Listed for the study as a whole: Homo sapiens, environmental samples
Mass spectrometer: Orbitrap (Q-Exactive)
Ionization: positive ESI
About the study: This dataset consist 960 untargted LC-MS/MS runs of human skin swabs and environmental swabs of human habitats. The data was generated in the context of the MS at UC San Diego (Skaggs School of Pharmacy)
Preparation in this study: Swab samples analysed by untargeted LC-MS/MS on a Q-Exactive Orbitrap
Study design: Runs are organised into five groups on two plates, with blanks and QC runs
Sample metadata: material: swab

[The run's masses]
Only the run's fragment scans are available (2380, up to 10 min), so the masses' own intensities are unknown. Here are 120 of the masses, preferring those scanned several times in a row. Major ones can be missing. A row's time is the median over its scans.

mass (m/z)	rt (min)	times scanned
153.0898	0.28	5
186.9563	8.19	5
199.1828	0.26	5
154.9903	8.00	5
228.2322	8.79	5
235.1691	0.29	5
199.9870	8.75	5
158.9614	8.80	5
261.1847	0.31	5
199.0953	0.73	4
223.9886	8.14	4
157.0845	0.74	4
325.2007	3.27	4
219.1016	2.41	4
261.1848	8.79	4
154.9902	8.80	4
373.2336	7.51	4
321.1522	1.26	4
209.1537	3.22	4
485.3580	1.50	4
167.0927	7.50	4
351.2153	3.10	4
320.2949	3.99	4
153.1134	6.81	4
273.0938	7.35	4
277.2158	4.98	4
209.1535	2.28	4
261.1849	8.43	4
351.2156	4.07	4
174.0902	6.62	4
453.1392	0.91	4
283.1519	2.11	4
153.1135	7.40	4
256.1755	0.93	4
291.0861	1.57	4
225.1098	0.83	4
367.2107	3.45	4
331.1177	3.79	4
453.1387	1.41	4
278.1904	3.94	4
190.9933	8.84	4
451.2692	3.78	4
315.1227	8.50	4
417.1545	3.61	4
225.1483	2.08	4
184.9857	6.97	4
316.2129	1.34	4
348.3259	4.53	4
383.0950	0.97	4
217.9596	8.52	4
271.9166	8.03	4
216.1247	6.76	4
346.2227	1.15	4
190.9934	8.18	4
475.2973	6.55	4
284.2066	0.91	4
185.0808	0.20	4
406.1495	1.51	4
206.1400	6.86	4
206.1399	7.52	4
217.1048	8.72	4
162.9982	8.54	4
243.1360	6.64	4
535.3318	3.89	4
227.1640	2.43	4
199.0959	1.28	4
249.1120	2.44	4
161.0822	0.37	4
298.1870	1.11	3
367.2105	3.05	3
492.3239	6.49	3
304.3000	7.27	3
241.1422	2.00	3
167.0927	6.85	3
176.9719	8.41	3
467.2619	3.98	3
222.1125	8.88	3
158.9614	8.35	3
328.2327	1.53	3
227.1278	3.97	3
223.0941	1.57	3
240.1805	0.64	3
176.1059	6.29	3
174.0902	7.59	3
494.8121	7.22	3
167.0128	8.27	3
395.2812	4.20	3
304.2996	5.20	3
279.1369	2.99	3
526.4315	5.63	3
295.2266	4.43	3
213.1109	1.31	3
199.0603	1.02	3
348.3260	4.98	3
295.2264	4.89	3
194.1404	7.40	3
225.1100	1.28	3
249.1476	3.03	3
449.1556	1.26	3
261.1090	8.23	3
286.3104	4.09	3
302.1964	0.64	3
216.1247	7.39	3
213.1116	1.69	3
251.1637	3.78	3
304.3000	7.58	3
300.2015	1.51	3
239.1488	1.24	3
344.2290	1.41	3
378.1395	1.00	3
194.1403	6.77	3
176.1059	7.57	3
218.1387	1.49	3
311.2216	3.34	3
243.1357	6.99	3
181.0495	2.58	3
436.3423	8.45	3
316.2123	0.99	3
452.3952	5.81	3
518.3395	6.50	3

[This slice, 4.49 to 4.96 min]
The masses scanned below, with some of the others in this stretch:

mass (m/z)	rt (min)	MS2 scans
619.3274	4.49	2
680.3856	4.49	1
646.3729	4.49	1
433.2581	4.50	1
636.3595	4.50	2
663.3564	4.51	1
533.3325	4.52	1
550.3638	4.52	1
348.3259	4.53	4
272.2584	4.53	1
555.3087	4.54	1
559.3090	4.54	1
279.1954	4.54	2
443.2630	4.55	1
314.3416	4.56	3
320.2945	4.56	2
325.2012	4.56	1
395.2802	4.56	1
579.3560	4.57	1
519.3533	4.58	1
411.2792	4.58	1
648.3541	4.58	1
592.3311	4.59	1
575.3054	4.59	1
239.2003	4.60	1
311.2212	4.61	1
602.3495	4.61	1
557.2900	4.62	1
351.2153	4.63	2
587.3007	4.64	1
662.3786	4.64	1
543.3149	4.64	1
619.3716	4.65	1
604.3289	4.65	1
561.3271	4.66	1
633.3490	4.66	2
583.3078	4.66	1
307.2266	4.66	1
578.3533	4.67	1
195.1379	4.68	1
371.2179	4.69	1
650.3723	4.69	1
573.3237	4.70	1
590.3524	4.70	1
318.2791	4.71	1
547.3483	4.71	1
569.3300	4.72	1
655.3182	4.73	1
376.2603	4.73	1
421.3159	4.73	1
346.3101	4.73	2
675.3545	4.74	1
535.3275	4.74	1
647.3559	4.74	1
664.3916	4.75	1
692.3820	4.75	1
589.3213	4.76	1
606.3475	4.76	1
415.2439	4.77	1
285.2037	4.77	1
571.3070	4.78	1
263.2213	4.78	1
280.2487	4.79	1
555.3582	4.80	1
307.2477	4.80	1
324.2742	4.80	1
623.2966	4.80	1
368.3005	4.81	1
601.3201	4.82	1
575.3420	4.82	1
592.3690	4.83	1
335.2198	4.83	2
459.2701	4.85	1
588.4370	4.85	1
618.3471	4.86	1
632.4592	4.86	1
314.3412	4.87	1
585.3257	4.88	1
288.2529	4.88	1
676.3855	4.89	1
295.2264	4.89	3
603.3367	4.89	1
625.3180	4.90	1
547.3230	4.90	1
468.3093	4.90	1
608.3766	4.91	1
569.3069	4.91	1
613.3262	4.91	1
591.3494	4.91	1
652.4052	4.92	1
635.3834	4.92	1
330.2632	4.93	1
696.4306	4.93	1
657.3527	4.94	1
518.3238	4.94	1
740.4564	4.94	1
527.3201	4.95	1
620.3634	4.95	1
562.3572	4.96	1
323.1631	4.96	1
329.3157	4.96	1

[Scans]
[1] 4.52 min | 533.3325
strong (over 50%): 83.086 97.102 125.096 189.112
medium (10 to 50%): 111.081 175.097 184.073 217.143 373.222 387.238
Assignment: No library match. Formula candidates: C28H45N4O6+ 0.13. Fragments with one fitting formula: 111.081 C7H11O+, 97.102 C7H13+, 83.086 C6H11+.

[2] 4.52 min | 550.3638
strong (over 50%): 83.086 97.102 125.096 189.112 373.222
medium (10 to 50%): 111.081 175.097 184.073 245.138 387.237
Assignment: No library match. No formula scored well. Fragments with one fitting formula: 111.081 C7H11O+, 97.102 C7H13+, 83.086 C6H11+.

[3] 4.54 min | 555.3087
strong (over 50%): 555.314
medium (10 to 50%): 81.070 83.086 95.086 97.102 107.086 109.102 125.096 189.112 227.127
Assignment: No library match. Formula candidates: C36H43O5+ 0.17; C28H47N2O7S+ 0.12. Fragments with one fitting formula: 109.102 C8H13+, 107.086 C8H11+, 97.102 C7H13+, 95.086 C7H11+, 83.086 C6H11+, 81.070 C6H9+.

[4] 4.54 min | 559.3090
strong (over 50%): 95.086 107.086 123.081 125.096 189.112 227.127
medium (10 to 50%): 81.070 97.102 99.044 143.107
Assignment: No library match. Formula candidates: C28H47O11+ 0.39; C26H48NaO11+ 0.18. Fragments with one fitting formula: 123.081 C8H11O+, 107.086 C8H11+, 99.044 C5H7O2+, 97.102 C7H13+, 95.086 C7H11+, 81.070 C6H9+.

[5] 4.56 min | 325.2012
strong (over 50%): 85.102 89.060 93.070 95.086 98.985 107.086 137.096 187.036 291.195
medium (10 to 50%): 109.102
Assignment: Ion C18H29O5+, likely [M+H]+ of C18H28O5; structure open. Confidence 0.83.
Assigned peaks:
137.096 C9H13O+
109.102 C8H13+
107.086 C8H11+
95.086 C7H11+
93.070 C7H9+
85.102 C6H13+

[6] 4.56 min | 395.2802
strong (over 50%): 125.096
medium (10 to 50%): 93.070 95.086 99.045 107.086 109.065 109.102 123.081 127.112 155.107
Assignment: Best ion formula, uncertain: C23H39O5+. Another ion of the same compound would help confirm this. Confidence 0.79.
Assigned peaks:
155.107 C9H15O2+
127.112 C8H15O+
123.081 C8H11O+
109.102 C8H13+
109.065 C7H9O+
107.086 C8H11+
99.045 C5H7O2+
95.086 C7H11+
93.070 C7H9+

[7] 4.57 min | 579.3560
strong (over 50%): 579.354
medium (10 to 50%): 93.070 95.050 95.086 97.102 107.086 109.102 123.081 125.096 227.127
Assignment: Best ion formula, uncertain: C28H52NO11+.

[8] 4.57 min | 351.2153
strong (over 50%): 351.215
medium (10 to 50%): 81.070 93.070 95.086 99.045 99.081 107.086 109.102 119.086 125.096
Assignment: Best ion formula, uncertain: C18H32NaO5+. Confidence 0.58.
Assigned peaks:
351.215 precursor
119.086 C9H11+
109.102 C8H13+
107.086 C8H11+
99.081 C6H11O+
99.045 C5H7O2+
95.086 C7H11+
93.070 C7H9+
81.070 C6H9+

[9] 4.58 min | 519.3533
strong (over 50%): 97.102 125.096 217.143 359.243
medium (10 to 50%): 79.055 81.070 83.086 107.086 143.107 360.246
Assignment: Best ion formula, uncertain: C27H51O9+.
Assigned peaks:
359.243 C19H35O6+
217.143 C11H21O4+
143.107 C8H15O2+
107.086 C8H11+
97.102 C7H13+
83.086 C6H11+
81.070 C6H9+
79.055 C6H7+

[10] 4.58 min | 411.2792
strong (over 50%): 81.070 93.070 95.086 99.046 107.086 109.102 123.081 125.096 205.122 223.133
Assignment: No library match. No formula scored well. Fragments with one fitting formula: 123.081 C8H11O+, 109.102 C8H13+, 107.086 C8H11+, 95.086 C7H11+, 93.070 C7H9+, 81.070 C6H9+.

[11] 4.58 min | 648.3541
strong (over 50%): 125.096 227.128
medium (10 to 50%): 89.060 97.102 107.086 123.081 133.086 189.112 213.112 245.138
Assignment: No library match. Formula candidates: C38H50NO8+ 0.18. Fragments with one fitting formula: 133.086 C6H13O3+, 123.081 C8H11O+, 107.086 C8H11+, 97.102 C7H13+, 89.060 C4H9O2+.

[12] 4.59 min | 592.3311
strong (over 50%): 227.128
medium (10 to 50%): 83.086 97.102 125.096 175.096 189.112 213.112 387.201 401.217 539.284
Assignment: Best ion formula, uncertain: C28H50NO12+.
Assigned peaks:
539.284 C28H43O10+ (2 H2O + NH3 lost)
401.217 C20H33O8+
387.201 C19H31O8+
227.128 C12H19O4+
213.112 C11H17O4+
189.112 C9H17O4+
175.096 C8H15O4+
97.102 C7H13+
83.086 C6H11+

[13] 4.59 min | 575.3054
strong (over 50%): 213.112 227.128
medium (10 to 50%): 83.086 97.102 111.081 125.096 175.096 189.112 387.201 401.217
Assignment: Best ion formula, uncertain: C28H47O12+.
Assigned peaks:
401.217 C20H33O8+
387.201 C19H31O8+
227.128 C12H19O4+
213.112 C11H17O4+
189.112 C9H17O4+
175.096 C8H15O4+
111.081 C7H11O+
97.102 C7H13+
83.086 C6H11+

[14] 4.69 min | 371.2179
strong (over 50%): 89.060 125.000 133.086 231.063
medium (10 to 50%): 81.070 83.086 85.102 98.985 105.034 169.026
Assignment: Ion C16H36O7P+, likely [M+H]+ of C16H35O7P; structure open. This scan alone may not settle the call. Confidence 0.74.
Ranked candidates for C16H35O7P [M+H]+:
2-[2-(2-decoxyethoxy)ethoxy]ethyl dihydrogen phosphate, CCCCCCCCCCOCCOCCOCCOP(=O)(O)O (in silico): 0.15
not listed: 0.85
Assigned peaks:
231.063 C6H16O7P+
169.026 C4H10O5P+
133.086 C6H13O3+
125.000 C2H6O4P+
105.034 C7H5O+
98.985 H4O4P+
89.060 C4H9O2+
85.102 C6H13+
83.086 C6H11+
81.070 C6H9+

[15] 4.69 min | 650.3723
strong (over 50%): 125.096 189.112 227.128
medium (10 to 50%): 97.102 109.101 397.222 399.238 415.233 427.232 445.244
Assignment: Best ion formula, uncertain: C31H56NO13+.
Assigned peaks:
445.244 C22H37O9+
427.232 C22H35O8+
415.233 C21H35O8+
399.238 C21H35O7+
397.222 C21H33O7+
227.128 C12H19O4+
189.112 C9H17O4+
109.101 C8H13+
97.102 C7H13+

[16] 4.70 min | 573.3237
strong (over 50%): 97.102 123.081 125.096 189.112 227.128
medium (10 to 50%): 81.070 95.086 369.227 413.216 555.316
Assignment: Best ion formula, uncertain: C25H45N6O9+. This spectrum alone may not be enough to confirm it. Confidence 0.55.
Assigned peaks:
555.316 C25H43N6O8+ (H2O lost)
369.227 C20H33O6+
227.128 C12H19O4+
189.112 C9H17O4+
123.081 C8H11O+
97.102 C7H13+
95.086 C7H11+
81.070 C6H9+

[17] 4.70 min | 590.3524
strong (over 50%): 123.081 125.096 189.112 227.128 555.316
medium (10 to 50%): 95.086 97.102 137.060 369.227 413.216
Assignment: Best ion formula, uncertain: C29H52NO11+. Confidence 0.67.
Assigned peaks:
555.316 C29H47O10+ (H2O + NH3 lost)
413.216 C21H33O8+
369.227 C20H33O6+
227.128 C12H19O4+
189.112 C9H17O4+
137.060 C8H9O2+
123.081 C8H11O+
97.102 C7H13+
95.086 C7H11+

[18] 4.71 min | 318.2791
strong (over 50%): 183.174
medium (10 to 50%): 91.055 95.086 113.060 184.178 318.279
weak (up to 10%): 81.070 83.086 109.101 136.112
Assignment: Ion C21H36NO+, likely [M]+ of C21H36NO; structure open. Confidence 0.77.
Ranked candidates for C21H36NO [M]+:
CCCCCCCCC(=O)CCC[N+](C)(C)Cc1ccccc1 (in silico): 0.13
not listed: 0.87
Assigned peaks:
318.279 precursor
183.174 C12H23O+
136.112 C9H14N+
109.101 C8H13+
95.086 C7H11+
91.055 C7H7+
83.086 C6H11+
81.070 C6H9+

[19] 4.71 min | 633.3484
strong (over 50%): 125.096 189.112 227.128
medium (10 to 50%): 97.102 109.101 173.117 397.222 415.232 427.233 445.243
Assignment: Best ion formula, uncertain: C31H53O13+. Another ion of the same compound would help confirm this. Confidence 0.56.
Assigned peaks:
445.243 C22H37O9+
427.233 C22H35O8+
415.232 C21H35O8+
397.222 C21H33O7+
227.128 C12H19O4+
189.112 C9H17O4+
173.117 C9H17O3+
109.101 C8H13+
97.102 C7H13+

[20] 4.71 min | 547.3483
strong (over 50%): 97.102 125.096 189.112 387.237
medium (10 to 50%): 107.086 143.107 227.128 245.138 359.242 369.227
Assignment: Ion C28H51O10+, likely [M+H]+ of C28H50O10; structure open. Confidence 0.85.
Assigned peaks:
387.237 C20H35O7+
369.227 C20H33O6+
359.242 C19H35O6+
245.138 C12H21O5+
227.128 C12H19O4+
189.112 C9H17O4+
143.107 C8H15O2+
107.086 C8H11+
97.102 C7H13+

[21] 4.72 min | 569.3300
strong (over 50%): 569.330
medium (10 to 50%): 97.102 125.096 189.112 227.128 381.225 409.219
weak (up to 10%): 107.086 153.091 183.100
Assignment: Comes out with scan 20, and the two masses fit one molecule, C28H50O10, as [M+H]+ there and [M+Na]+ here. That would make the ion C28H50NaO10+.
Assigned peaks:
569.330 precursor
409.219 C20H34NaO7+
381.225 C19H34NaO6+
227.128 C12H19O4+
189.112 C9H17O4+
183.100 C8H16NaO3+
153.091 C9H13O2+
107.086 C8H11+
97.102 C7H13+

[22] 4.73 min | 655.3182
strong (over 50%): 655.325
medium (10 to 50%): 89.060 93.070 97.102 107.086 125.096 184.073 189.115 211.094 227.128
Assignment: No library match. No formula scored well. Fragments with one fitting formula: 107.086 C8H11+, 97.102 C7H13+, 93.070 C7H9+, 89.060 C4H9O2+.

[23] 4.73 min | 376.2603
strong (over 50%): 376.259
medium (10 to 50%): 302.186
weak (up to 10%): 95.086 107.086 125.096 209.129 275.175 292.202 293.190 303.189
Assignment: Ion C21H34N3O3+, likely [M+H]+ of C21H33N3O3; structure open. This scan alone may not settle the call. Confidence 0.79.
Ranked candidates for C21H33N3O3 [M+H]+:
CC(C)(C)C(=O)Nc1cc(NC(=O)C(C)(C)C)cc(NC(=O)C(C)(C)C)c1: 0.31
not listed: 0.69
Assigned peaks:
376.259 precursor
302.186 C17H24N3O2+ (C4H10O lost)
292.202 C16H26N3O2+ (C5H8O lost)
275.175 C16H23N2O2+
209.129 C11H17N2O2+
107.086 C8H11+
95.086 C7H11+

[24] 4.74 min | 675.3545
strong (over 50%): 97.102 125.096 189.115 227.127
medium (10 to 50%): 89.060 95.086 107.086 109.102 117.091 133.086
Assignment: Best ion formula, uncertain: C33H55O14+. This scan alone may not settle the call. Confidence 0.67.
Assigned peaks:
227.127 C12H19O4+
133.086 C6H13O3+
117.091 C6H13O2+
109.102 C8H13+
107.086 C8H11+
97.102 C7H13+
95.086 C7H11+
89.060 C4H9O2+

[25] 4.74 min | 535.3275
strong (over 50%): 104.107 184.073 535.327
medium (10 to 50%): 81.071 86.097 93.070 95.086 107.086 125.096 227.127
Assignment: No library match. Formula candidates: C31H43N4O4+ 0.28. Fragments with one fitting formula: 107.086 C8H11+, 104.107 C5H14NO+, 95.086 C7H11+, 93.070 C7H9+, 86.097 C5H12N+, 81.071 C6H9+.

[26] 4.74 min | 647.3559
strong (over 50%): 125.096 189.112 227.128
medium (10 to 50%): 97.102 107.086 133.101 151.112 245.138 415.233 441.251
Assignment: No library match. No formula scored well. Fragments with one fitting formula: 133.101 C10H13+, 107.086 C8H11+, 97.102 C7H13+.

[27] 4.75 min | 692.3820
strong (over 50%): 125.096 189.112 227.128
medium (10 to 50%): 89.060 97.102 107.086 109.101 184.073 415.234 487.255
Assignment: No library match. Formula candidates: C33H58NO14+ 0.16. Fragments with one fitting formula: 109.101 C8H13+, 107.086 C8H11+, 97.102 C7H13+, 89.060 C4H9O2+.

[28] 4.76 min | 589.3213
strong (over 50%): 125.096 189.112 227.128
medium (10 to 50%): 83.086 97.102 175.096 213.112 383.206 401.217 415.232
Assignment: Best ion formula, uncertain: C29H49O12+.
Assigned peaks:
415.232 C21H35O8+
401.217 C20H33O8+
383.206 C20H31O7+
227.128 C12H19O4+
213.112 C11H17O4+
189.112 C9H17O4+
175.096 C8H15O4+
97.102 C7H13+
83.086 C6H11+

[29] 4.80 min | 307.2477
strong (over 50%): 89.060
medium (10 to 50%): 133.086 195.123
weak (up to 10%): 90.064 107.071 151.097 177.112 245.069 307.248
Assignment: Level 3: related to the [M+H]+ ion of Tetraethyleneglycol monobutyl ether, CCCCOCCOCCOCCOCCO, with +C4H8 (+56.0626 Da). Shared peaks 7, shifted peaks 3. Likely C16H34O5, observed as [M+H]+. The link is tentative.
Assigned peaks:
307.248 precursor
195.123 C8H19O5+
177.112 C8H17O4+
151.097 C6H15O4+
133.086 C6H13O3+
107.071 C4H11O3+
89.060 C4H9O2+

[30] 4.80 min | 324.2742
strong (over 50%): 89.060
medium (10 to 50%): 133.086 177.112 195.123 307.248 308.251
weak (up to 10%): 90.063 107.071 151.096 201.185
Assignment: Comes out with scan 29, and together they fit one molecule, C16H34O5, as [M+H]+ there and [M+NH4]+ here. Likely CCCCCCCCOCCOCCOCCOCCO (C16H34O5, [M+NH4]+). Confidence 0.71. Class: Organooxygen compounds.
Ranked candidates for C16H34O5 [M+NH4]+:
CCCCCCCCOCCOCCOCCOCCO: 0.71
not listed: 0.29
Assigned peaks:
307.248 C16H35O5+ (NH3 lost)
195.123 C8H19O5+ (piece *OCCOCCOCCOCCO)
177.112 C8H17O4+ (piece *CCOCCOCCOCCO)
151.096 C6H15O4+ (piece *OCCOCCOCCO)
133.086 C6H13O3+ (piece *CCOCCOCCO)
107.071 C4H11O3+ (piece *OCCOCCO)
89.060 C4H9O2+ (piece *CCOCCO)

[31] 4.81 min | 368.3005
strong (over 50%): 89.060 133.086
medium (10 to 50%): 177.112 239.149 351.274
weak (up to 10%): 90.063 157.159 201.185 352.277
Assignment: Ion C18H42NO6+, likely [M+NH4]+ of C18H38O6; structure open. Confidence 0.96. Class: Organooxygen compounds.
Ranked candidates for C18H38O6 [M+NH4]+:
3,6,9,12,15-Pentaoxatricosan-1-ol, CCCCCCCCOCCOCCOCCOCCOCCO: 0.29
CCC(C)CCCCOCCOCCOCCOCCOCCO: 0.11
not listed: 0.60
Assigned peaks:
351.274 C18H39O6+ (NH3 lost)
239.149 C10H23O6+
201.185 C12H25O2+
177.112 C8H17O4+
157.159 C10H21O+
133.086 C6H13O3+
89.060 C4H9O2+

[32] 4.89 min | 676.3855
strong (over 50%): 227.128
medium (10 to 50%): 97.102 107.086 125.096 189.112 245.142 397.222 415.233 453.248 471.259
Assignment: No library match. No formula scored well. Fragments with one fitting formula: 107.086 C8H11+, 97.102 C7H13+.

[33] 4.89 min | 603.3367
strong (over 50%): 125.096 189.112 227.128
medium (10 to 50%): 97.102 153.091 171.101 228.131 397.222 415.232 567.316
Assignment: Best ion formula, uncertain: C30H51O12+.
Assigned peaks:
567.316 C30H47O10+ (2 H2O lost)
415.232 C21H35O8+
397.222 C21H33O7+
227.128 C12H19O4+
189.112 C9H17O4+
171.101 C9H15O3+
153.091 C9H13O2+
97.102 C7H13+

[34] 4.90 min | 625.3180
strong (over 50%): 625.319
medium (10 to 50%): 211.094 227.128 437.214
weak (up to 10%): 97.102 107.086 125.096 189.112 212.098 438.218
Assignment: Best ion formula, uncertain: C30H50NaO12+.
Assigned peaks:
625.319 precursor
437.214 C21H34NaO8+
227.128 C12H19O4+
211.094 C9H16NaO4+
189.112 C9H17O4+
107.086 C8H11+
97.102 C7H13+

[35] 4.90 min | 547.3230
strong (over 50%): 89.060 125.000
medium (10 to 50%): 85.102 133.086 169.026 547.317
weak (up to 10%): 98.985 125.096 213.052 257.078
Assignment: Ion C24H52O11P+, likely [M+H]+ of C24H51O11P; structure open. Confidence 0.81.
Ranked candidates for C24H51O11P [M+H]+:
CCCCCCCCCCOCCOCCOCCOCCOCCOCCOCCOP(=O)(O)O (in silico): 0.14
not listed: 0.86
Assigned peaks:
257.078 C8H18O7P+
213.052 C6H14O6P+
169.026 C4H10O5P+
133.086 C6H13O3+
125.000 C2H6O4P+
98.985 H4O4P+
89.060 C4H9O2+
85.102 C6H13+

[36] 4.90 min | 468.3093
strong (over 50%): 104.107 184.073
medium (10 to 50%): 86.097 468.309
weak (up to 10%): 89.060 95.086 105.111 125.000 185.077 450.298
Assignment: Fragments are those of a lysophosphatidylcholine. Mass fits LPC 14:0, C22H46NO7P, as [M+H]+.
Assigned peaks:
468.309 precursor
450.298 C22H45NO6P+ (H2O lost)
184.073 C5H15NO4P+
125.000 C2H6O4P+
104.107 C5H14NO+
95.086 C7H11+
89.060 C4H9O2+
86.097 C5H12N+

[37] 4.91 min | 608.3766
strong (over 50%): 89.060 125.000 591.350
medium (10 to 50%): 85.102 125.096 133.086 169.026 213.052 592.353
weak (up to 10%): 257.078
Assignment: Ion C26H59NO12P+, likely [M+NH4]+ of C26H55O12P; structure open. Confidence 0.97. Class: Organic phosphoric acids and derivatives.
Ranked candidates for C26H55O12P [M+NH4]+:
CCCCCCCCCCOCCOCCOCCOCCOCCOCCOCCOCCOP(=O)(O)O (in silico): 0.13
not listed: 0.87
Assigned peaks:
591.350 C26H56O12P+ (NH3 lost)
257.078 C8H18O7P+
213.052 C6H14O6P+
169.026 C4H10O5P+
133.086 C6H13O3+
125.000 C2H6O4P+
89.060 C4H9O2+
85.102 C6H13+

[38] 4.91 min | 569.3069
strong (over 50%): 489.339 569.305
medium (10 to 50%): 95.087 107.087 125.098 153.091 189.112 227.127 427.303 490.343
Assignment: Elutes with scan 35, and together they fit one molecule, C24H51O11P, as [M+H]+ there and [M+Na]+ here. That would make the ion C24H51NaO11P+.
Assigned peaks:
569.305 precursor
489.339 C24H50NaO8+ (HPO3 lost)
427.303 C22H44NaO6+
227.127 C12H19O4+
189.112 C9H17O4+
153.091 C9H13O2+

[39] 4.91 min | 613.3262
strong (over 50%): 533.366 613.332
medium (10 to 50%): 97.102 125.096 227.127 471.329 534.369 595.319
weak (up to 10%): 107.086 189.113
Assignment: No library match. Formula candidates: C35H50O7P+ 0.36. Fragments with one fitting formula: 107.086 C8H11+, 97.102 C7H13+.

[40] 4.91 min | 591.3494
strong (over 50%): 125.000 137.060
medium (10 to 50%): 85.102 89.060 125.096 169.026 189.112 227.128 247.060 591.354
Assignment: Elutes with scan 37, and together they fit one molecule, C26H55O12P, as [M+NH4]+ there and [M+H]+ here. So this ion is probably C26H56O12P+.
Ranked candidates for C26H55O12P [M+H]+:
CCCCCCCCCCOCCOCCOCCOCCOCCOCCOCCOCCOP(=O)(O)O (in silico): 0.17
not listed: 0.83
Assigned peaks:
591.354 precursor
247.060 C13H11O5+
227.128 C12H19O4+
189.112 C9H17O4+
169.026 C4H10O5P+
137.060 C8H9O2+
125.000 C2H6O4P+
89.060 C4H9O2+
85.102 C6H13+

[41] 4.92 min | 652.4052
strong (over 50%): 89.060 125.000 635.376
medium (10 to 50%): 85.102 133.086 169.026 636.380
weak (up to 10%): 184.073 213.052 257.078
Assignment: Best ion formula, uncertain: C35H58NO10+. This spectrum alone may not be enough to confirm it.

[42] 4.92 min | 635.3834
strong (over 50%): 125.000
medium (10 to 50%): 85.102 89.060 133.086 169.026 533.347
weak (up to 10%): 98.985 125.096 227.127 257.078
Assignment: Best ion formula, uncertain: C31H56NO12+. What was isolated is the M+1 isotope of that ion.

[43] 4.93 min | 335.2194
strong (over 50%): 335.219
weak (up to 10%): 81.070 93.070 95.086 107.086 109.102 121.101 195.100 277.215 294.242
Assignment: Composition C18H32NaO4+; not identified further. Confidence 0.93.
Assigned peaks:
335.219 precursor
277.215 C16H30NaO2+ (C2H2O2 lost)
195.100 C9H16NaO3+
121.101 C9H13+
109.102 C8H13+
107.086 C8H11+
95.086 C7H11+
93.070 C7H9+
81.070 C6H9+

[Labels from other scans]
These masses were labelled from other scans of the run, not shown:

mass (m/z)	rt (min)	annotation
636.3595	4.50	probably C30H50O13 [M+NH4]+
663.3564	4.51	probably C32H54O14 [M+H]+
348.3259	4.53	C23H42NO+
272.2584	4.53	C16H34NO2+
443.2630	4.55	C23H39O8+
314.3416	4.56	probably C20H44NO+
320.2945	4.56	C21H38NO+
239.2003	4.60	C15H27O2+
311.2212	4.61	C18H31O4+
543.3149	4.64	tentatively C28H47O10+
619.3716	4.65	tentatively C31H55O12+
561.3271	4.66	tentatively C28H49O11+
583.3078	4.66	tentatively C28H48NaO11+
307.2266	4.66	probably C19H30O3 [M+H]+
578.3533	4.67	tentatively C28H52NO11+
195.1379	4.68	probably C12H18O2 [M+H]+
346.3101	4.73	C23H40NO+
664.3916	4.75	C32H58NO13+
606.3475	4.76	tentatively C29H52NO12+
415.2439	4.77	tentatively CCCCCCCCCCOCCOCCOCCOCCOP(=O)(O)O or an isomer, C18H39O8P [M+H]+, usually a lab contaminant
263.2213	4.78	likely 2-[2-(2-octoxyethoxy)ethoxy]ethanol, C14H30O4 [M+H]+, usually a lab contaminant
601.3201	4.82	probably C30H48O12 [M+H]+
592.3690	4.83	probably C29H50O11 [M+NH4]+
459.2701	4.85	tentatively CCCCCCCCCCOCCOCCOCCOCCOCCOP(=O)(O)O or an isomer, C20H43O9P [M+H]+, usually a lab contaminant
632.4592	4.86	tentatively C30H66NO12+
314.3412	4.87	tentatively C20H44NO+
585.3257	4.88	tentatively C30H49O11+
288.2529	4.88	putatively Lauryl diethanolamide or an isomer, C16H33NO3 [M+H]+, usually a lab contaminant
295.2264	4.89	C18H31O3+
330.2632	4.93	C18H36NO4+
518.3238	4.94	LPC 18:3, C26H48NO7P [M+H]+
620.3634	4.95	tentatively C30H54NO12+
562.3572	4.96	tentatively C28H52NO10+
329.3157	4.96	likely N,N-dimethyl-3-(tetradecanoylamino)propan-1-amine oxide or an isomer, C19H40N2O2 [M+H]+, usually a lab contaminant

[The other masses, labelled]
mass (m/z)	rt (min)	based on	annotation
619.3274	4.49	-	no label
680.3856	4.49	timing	probably [M+NH4]+ of the molecule that gives 663.3564 (C32H54O14)
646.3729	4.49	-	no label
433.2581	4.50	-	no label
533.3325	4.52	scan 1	no label
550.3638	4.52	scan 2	no label
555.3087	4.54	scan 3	no label
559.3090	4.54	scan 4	no label
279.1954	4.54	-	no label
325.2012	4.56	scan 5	probably C18H28O5 [M+H]+
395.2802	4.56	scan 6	tentatively C23H39O5+
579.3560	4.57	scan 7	perhaps an isotope peak of C28H52NO11+
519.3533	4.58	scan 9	tentatively C27H51O9+
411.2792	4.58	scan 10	no label
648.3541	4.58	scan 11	no label
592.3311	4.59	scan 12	tentatively C28H50NO12+
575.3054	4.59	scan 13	tentatively C28H47O12+
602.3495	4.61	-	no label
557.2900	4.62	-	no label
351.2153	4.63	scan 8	tentatively C18H32NaO5+
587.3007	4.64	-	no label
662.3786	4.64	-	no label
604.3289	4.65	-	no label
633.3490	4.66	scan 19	tentatively C31H53O13+
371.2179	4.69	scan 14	probably C16H35O7P [M+H]+, in a PEG-type series, so probably a contaminant
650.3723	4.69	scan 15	tentatively C31H56NO13+
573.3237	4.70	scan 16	tentatively C25H45N6O9+
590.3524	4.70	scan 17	tentatively C29H52NO11+
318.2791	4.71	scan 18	probably C21H36NO [M]+
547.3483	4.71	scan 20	probably C28H50O10 [M+H]+
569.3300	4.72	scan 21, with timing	probably [M+Na]+ of the molecule that gives 547.3483 (C28H50O10)
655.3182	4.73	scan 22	no label
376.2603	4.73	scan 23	probably C21H33N3O3 [M+H]+
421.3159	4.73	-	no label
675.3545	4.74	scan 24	tentatively C33H55O14+
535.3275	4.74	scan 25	no label
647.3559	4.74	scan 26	no label
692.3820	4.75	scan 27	no label
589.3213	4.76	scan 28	tentatively C29H49O12+
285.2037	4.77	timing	probably [M+Na]+ of the molecule that gives 263.2213 (likely 2-[2-(2-octoxyethoxy)ethoxy]ethanol), usually a lab contaminant
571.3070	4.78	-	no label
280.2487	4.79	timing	probably [M+NH4]+ of the molecule that gives 263.2213 (likely 2-[2-(2-octoxyethoxy)ethoxy]ethanol), usually a lab contaminant
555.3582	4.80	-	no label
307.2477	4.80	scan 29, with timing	probably [M+H]+ of the molecule that gives 324.2742 (likely CCCCCCCCOCCOCCOCCOCCO), usually a lab contaminant
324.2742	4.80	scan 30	likely CCCCCCCCOCCOCCOCCOCCO, C16H34O5 [M+NH4]+, usually a lab contaminant
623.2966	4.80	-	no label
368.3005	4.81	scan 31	probably C18H38O6 [M+NH4]+, in a PEG-type series, so probably a contaminant
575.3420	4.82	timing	probably [M+H]+ of the molecule that gives 592.3690 (C29H50O11)
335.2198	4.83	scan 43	C18H32NaO4+
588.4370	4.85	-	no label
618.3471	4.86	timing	probably [M+NH4]+ of the molecule that gives 601.3201 (C30H48O12)
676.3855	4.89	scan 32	no label
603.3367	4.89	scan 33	tentatively C30H51O12+
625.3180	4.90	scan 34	tentatively C30H50NaO12+
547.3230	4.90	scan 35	probably C24H51O11P [M+H]+, in a PEG-type series, so probably a contaminant
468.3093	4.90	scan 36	LPC 14:0, C22H46NO7P [M+H]+
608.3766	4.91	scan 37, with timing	probably [M+NH4]+ of the molecule that gives 591.3494 (C26H55O12P), in a PEG-type series, so probably a contaminant
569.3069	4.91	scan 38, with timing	probably [M+Na]+ of the molecule that gives 547.3230 (C24H51O11P), in a PEG-type series, so probably a contaminant
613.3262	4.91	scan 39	no label
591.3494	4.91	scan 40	probably C26H55O12P [M+H]+, in a PEG-type series, so probably a contaminant
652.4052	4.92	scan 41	tentatively C35H58NO10+
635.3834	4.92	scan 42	perhaps an isotope peak of C31H56NO12+
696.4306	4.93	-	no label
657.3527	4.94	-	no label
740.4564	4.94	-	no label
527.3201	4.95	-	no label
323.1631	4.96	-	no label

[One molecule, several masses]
- At 4.51 min, 2 masses probably come from one molecule, C32H54O14: 663.3564 [M+H]+ and 680.3856 [M+NH4]+.
- At 4.71 min, 2 masses probably come from one molecule, C28H50O10: 547.3483 [M+H]+ and 569.3300 [M+Na]+.
- At 4.78 min, 3 masses probably come from one molecule, likely 2-[2-(2-octoxyethoxy)ethoxy]ethanol (C14H30O4), usually a lab contaminant: 263.2213 [M+H]+, 285.2037 [M+Na]+ and 280.2487 [M+NH4]+.
- At 4.80 min, 2 masses probably come from one molecule, likely CCCCCCCCOCCOCCOCCOCCO (C16H34O5), usually a lab contaminant: 324.2742 [M+NH4]+ and 307.2477 [M+H]+.
- At 4.82 min, 2 masses probably come from one molecule, C30H48O12: 601.3201 [M+H]+ and 618.3471 [M+NH4]+.
- At 4.83 min, 2 masses probably come from one molecule, C29H50O11: 592.3690 [M+NH4]+ and 575.3420 [M+H]+.
- At 4.90 min, 2 masses probably come from one molecule, C24H51O11P, in a PEG-type series, so probably a contaminant: 547.3230 [M+H]+ and 569.3069 [M+Na]+.
- At 4.91 min, 2 masses probably come from one molecule, C26H55O12P, in a PEG-type series, so probably a contaminant: 591.3494 [M+H]+ and 608.3766 [M+NH4]+.